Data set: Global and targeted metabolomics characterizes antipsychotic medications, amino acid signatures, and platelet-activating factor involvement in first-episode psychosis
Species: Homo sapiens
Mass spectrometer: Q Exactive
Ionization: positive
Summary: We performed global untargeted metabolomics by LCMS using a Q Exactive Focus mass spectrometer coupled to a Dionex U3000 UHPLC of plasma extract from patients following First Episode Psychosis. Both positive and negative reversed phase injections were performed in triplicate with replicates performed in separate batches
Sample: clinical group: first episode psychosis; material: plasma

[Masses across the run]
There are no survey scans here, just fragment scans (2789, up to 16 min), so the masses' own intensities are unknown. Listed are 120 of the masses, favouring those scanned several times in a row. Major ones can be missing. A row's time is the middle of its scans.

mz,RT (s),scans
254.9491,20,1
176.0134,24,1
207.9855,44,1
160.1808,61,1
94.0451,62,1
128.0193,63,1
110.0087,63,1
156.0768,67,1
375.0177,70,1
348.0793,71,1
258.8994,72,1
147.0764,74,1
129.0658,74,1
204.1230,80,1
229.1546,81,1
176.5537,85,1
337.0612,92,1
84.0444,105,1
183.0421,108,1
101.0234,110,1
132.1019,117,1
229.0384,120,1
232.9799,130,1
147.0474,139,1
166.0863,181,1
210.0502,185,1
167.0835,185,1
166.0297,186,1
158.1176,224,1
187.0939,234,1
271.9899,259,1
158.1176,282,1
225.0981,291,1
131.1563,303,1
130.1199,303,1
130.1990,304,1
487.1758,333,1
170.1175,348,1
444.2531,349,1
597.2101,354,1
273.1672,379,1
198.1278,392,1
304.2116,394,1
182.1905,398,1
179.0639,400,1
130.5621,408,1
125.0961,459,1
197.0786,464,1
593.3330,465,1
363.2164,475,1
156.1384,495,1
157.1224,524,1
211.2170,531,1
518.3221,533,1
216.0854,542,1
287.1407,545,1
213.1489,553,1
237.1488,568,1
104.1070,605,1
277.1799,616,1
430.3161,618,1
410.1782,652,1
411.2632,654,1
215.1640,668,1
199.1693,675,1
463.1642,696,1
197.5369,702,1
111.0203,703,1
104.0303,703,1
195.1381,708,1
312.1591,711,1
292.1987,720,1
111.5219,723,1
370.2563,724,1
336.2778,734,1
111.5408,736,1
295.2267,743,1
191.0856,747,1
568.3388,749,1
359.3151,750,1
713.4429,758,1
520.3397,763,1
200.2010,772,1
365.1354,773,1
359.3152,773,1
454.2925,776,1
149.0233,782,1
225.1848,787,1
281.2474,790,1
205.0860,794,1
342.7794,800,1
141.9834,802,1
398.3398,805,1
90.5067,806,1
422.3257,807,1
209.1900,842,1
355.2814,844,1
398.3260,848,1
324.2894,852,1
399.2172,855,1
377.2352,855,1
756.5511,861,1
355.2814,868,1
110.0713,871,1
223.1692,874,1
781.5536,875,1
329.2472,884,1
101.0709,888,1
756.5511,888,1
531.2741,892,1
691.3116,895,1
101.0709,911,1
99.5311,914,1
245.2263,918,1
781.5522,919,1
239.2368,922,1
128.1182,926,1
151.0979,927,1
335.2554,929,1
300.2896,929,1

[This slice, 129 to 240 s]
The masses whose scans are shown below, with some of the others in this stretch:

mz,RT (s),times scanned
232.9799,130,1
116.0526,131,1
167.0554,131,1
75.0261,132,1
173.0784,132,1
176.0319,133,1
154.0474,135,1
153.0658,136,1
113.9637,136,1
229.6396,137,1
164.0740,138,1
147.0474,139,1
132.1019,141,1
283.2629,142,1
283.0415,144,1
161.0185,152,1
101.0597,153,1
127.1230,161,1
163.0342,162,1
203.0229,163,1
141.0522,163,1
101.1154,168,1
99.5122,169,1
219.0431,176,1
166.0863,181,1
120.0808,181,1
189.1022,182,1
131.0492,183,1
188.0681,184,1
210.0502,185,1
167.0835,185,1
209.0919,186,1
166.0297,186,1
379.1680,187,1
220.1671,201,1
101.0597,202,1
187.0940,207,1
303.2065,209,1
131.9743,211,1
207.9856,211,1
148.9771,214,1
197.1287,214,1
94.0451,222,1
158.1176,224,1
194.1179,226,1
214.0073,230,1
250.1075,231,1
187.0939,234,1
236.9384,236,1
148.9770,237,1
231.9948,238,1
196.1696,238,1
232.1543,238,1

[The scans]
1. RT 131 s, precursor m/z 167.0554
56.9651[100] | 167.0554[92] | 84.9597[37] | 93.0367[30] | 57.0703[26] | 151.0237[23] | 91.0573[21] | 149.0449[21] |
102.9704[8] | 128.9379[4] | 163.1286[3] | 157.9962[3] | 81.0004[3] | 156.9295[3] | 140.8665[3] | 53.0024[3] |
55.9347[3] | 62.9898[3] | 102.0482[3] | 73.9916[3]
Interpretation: Best ion formula, uncertain: C6H7N4O2+. This scan alone may not settle the call. Much of the strong signal is not assigned to this ion.

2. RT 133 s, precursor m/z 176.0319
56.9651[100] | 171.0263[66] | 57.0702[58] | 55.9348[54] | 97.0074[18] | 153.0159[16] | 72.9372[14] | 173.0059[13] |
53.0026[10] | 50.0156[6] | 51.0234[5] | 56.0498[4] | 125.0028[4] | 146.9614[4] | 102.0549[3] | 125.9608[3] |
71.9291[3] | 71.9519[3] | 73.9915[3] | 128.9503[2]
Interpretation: Best ion formula, uncertain: C7H7NNaO3+. Another ion of the same compound would help confirm this. Much of the strong signal is not assigned to this ion.

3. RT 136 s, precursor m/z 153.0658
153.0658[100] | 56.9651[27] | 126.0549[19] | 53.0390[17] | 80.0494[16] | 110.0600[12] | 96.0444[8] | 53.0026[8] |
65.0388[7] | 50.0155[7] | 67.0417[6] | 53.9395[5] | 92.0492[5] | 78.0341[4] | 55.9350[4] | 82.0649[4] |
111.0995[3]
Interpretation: Composition C7H9N2O2+; not identified further. Confidence 1.00. Class: Pyridines and derivatives.
Peaks: 50.0155: C4H2+•; 53.0026: C3HO+ loss of C4H8N2O; 53.0390: C4H5+ loss of C3H4N2O2; 65.0388: C5H5+ loss of C2H4N2O2; 78.0341: C5H4N+ loss of C2H5NO2; 80.0494: C5H6N+ loss of C2H3NO2; 82.0649: C5H8N+ loss of C2HNO2; 92.0492: C6H6N+ loss of CH3NO2; 96.0444: C5H6NO+ loss of C2H3NO; 110.0600: C6H8NO+ loss of HNCO; 126.0549: C6H8NO2+ loss of HCN; 153.0658: C7H9N2O2+ (precursor)

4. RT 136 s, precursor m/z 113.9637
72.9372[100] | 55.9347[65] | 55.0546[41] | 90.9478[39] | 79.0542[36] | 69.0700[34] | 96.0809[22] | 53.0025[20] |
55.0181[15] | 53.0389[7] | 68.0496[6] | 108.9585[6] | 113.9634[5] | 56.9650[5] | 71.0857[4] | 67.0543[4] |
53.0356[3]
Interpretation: Reads as iron adduct ion (FeC2H4NO+). Confidence 0.93.

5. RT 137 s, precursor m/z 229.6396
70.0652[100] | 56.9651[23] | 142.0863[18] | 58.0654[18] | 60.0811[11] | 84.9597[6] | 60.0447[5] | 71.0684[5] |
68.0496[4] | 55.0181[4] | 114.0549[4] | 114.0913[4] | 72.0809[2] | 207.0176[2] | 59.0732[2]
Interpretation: No confident formula. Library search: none.

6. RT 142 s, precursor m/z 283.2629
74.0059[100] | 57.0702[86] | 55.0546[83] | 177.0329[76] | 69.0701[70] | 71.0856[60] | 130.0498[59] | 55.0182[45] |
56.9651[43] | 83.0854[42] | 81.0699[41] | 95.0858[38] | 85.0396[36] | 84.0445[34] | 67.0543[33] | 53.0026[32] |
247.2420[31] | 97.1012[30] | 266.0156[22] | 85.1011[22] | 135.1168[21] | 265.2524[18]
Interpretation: Composition C18H35O2+; not identified further. Confidence 1.00.
Peaks: 53.0026: C3HO+; 55.0182: C3H3O+; 55.0546: C4H7+; 57.0702: C4H9+; 67.0543: C5H7+; 69.0701: C5H9+; 71.0856: C5H11+; 81.0699: C6H9+; 83.0854: C6H11+; 85.1011: C6H13+ loss of C12H22O2; 95.0858: C7H11+ loss of C11H24O2; 97.1012: C7H13+ loss of C11H22O2; 135.1168: C10H15+; 247.2420: C18H31+ loss of 2 H2O; 265.2524: C18H33O+ loss of H2O

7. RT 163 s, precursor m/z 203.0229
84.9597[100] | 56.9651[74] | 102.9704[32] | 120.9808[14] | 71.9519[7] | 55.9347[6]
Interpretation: Reads as inorganic or metal-containing ion. Confidence 0.80.

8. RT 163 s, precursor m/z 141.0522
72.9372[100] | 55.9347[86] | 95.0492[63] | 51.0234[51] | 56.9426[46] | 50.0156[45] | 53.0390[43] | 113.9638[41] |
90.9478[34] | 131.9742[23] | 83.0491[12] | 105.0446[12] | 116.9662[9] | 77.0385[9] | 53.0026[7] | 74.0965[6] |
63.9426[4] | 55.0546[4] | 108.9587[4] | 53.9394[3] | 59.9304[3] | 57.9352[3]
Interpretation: Best ion formula, uncertain: C5H10NaO3+. Another ion of the same compound would help confirm this. Much of the strong signal is not assigned to this ion.

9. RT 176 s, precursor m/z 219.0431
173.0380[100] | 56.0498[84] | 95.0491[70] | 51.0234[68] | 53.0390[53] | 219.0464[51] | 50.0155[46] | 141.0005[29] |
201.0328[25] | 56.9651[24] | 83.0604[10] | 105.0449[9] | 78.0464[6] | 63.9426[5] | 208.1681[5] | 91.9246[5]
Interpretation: Precursor loses H2O to 201.0328, CH2O2 to 173.0380. Candidate ion formulas, none certain: C7H11N2O4S+ 0.76. If right, neutral C7H10N2O4S, [M+H]+. If C7H11N2O4S+: peaks explained: 201.0328 C7H9N2O3S+, 173.0380 C6H9N2O2S+, 141.0005 C6H5O2S+, 105.0449 C6H5N2+, 95.0491 C6H7O+, 83.0604 C4H7N2+, 56.0498 C3H6N+, 53.0390 C4H5+, 51.0234 C4H3+. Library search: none.

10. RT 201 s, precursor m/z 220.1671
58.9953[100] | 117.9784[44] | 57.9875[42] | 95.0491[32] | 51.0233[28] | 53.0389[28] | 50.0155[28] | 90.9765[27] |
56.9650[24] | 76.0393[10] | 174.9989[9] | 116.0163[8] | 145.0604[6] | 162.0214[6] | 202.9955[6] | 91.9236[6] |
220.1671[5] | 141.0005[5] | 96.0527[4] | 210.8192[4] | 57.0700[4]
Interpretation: Small ions: 76.0393 C2H6NO2+, 53.0389 C4H5+. No confident formula. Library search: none.

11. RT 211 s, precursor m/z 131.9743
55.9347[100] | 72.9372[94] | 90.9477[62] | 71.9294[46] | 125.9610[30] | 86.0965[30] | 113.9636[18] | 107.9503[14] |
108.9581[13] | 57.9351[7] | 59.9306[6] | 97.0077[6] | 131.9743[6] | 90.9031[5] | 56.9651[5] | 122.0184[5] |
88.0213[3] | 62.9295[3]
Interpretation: Reads as inorganic or metal-containing ion. Confidence 0.80.

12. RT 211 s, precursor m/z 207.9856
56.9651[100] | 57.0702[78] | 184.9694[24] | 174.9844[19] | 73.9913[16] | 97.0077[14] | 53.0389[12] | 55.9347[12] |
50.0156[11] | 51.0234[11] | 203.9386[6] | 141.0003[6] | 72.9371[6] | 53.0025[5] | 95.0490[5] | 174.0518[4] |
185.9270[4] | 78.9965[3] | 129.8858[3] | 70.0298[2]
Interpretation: No confident formula. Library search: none.

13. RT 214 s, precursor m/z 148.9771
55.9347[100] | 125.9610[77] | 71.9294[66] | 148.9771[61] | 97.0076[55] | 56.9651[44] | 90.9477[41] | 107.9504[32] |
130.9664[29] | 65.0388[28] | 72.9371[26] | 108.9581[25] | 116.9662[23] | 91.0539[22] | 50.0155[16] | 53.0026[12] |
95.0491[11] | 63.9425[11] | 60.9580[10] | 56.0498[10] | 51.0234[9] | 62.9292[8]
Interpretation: Reads as inorganic or metal-containing ion. Confidence 0.80.

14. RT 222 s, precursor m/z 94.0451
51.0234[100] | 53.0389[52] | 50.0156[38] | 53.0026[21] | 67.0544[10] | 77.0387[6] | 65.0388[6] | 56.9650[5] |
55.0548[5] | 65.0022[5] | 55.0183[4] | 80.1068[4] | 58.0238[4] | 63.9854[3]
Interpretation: No confident formula. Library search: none.

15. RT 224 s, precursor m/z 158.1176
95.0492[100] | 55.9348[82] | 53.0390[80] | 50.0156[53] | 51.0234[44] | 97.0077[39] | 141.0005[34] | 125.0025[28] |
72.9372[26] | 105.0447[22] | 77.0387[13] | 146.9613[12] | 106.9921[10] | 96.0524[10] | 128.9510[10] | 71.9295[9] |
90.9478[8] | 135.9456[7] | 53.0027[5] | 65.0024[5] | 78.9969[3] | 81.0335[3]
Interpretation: Best ion formula, uncertain: C8H16NO2+. Another ion of the same compound would help confirm this. Confidence 0.87.
Peaks: 50.0156: C4H2+•; 51.0234: C4H3+; 53.0027: C3HO+; 53.0390: C4H5+ loss of C4H11NO2; 65.0024: C4HO+; 77.0387: C6H5+; 95.0492: C6H7O+

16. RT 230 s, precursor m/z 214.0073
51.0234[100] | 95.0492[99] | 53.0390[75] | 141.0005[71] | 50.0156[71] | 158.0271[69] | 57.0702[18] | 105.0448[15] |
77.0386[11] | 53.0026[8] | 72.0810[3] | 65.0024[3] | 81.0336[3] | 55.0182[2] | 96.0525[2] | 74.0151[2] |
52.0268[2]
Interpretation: No confident formula. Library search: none.

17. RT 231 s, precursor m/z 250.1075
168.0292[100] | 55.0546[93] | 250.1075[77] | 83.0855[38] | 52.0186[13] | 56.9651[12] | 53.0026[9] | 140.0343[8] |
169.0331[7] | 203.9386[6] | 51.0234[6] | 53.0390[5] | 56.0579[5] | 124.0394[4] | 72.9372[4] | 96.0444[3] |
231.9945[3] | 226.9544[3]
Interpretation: Best ion formula, uncertain: C13H16NO4+. Confidence 0.59.
Peaks: 51.0234: C4H3+ loss of C9H13NO4; 52.0186: C3H2N+ loss of C10H14O4; 53.0026: C3HO+ loss of C10H15NO3; 53.0390: C4H5+ loss of C9H11NO4; 55.0546: C4H7+ loss of C9H9NO4; 83.0855: C6H11+ loss of C7H5NO4; 140.0343: C6H6NO3+ loss of C7H10O; 168.0292: C7H6NO4+ loss of C6H10; 250.1075: C13H16NO4+ (precursor)

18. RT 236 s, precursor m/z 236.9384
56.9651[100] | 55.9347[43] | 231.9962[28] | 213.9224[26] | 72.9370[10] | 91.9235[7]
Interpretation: Reads as inorganic or metal-containing ion. Confidence 0.80.

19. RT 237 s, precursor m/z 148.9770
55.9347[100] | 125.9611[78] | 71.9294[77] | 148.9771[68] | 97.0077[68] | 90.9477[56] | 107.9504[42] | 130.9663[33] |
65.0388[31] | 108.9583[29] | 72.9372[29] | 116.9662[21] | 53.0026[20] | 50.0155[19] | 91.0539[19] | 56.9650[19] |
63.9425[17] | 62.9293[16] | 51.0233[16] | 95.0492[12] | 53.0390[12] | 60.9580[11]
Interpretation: Reads as inorganic or metal-containing ion. Confidence 0.80.

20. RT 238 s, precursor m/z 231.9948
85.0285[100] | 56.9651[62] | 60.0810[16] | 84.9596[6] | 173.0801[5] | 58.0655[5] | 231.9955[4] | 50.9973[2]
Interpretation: Reads as inorganic or metal-containing ion. This scan alone may not settle the call. Confidence 0.78.

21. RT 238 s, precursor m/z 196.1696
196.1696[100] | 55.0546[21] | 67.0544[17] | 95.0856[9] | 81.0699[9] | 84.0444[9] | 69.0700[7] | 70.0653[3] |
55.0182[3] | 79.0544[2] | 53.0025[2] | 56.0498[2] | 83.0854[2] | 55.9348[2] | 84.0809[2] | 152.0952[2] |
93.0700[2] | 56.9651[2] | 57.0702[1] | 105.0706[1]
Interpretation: C12H22NO+; most likely C12H21NO as [M+H]+. No structure assigned. Confidence 0.75.
Peaks: 53.0025: C3HO+ loss of C9H21N; 55.0182: C3H3O+ loss of C9H19N; 55.0546: C4H7+ loss of C8H15NO; 56.0498: C3H6N+ loss of C9H16O; 57.0702: C4H9+ loss of C8H13NO; 67.0544: C5H7+ loss of C7H15NO; 69.0700: C5H9+ loss of C7H13NO; 70.0653: C4H8N+ loss of C8H14O; 79.0544: C6H7+ loss of C6H15NO; 81.0699: C6H9+ loss of C6H13NO; 83.0854: C6H11+ loss of C6H11NO; 84.0444: C4H6NO+ loss of C8H16; 84.0809: C5H10N+ loss of C7H12O; 93.0700: C7H9+ loss of C5H13NO; 95.0856: C7H11+ loss of C5H11NO; 105.0706: C8H9+; 196.1696: C12H22NO+ (precursor)
Chance of each structure for C12H21NO [M+H]+: 16% 5-[(E)-oct-1-enyl]pyrrolidin-2-one, CCCCCCC=CC1CCC(=O)N1; 84% none of these

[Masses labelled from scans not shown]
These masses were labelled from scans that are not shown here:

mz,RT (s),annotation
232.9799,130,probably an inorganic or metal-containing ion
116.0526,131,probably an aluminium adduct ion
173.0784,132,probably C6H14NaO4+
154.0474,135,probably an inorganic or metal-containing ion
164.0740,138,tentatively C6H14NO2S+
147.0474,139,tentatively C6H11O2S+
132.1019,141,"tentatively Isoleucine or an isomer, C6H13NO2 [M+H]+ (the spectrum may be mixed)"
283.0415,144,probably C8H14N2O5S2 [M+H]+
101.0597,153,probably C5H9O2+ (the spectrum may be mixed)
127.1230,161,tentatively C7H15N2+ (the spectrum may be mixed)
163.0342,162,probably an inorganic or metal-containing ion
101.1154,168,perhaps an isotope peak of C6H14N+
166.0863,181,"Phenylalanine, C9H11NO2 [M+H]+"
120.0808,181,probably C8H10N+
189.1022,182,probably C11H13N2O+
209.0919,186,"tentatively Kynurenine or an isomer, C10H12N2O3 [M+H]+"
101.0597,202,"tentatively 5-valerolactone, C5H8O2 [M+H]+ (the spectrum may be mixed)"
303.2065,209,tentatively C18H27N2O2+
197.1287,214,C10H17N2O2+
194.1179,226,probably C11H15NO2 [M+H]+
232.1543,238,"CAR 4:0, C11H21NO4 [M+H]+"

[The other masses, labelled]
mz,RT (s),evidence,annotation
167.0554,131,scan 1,tentatively C6H7N4O2+ (the spectrum may be mixed)
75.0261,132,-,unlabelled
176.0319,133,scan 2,tentatively C7H7NNaO3+ (the spectrum may be mixed)
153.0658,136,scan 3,C7H9N2O2+
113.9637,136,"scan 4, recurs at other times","probably an iron adduct ion (perhaps background, or a peak's tail)"
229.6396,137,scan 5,unlabelled
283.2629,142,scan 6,C18H35O2+
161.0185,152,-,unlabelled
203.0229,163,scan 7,probably an inorganic or metal-containing ion
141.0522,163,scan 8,tentatively C5H10NaO3+ (the spectrum may be mixed)
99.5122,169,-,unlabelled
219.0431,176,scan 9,unlabelled
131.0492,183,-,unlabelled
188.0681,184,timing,probably [M+Na]+ of the molecule that gives 166.0863 (Phenylalanine)
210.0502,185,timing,probably [M+2Na-H]+ of the molecule that gives 166.0863 (Phenylalanine)
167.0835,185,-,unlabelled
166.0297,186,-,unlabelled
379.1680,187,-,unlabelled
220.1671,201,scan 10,unlabelled
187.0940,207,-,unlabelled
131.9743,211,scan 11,probably an inorganic or metal-containing ion
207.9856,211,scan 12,unlabelled
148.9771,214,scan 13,probably an inorganic or metal-containing ion
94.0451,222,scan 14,unlabelled
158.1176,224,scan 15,tentatively C8H16NO2+
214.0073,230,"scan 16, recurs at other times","unlabelled (perhaps background, or a peak's tail)"
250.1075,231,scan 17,tentatively C13H16NO4+
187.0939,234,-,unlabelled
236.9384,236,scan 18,probably an inorganic or metal-containing ion
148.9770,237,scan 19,probably an inorganic or metal-containing ion
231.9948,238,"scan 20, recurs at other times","probably an inorganic or metal-containing ion (perhaps background, or a peak's tail)"
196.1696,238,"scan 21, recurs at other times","probably C12H21NO [M+H]+ (perhaps background, or a peak's tail)"

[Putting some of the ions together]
- At 181 s, 3 masses probably come from one molecule, Phenylalanine (C9H11NO2): 166.0863 [M+H]+, 188.0681 [M+Na]+ and 210.0502 [M+2Na-H]+.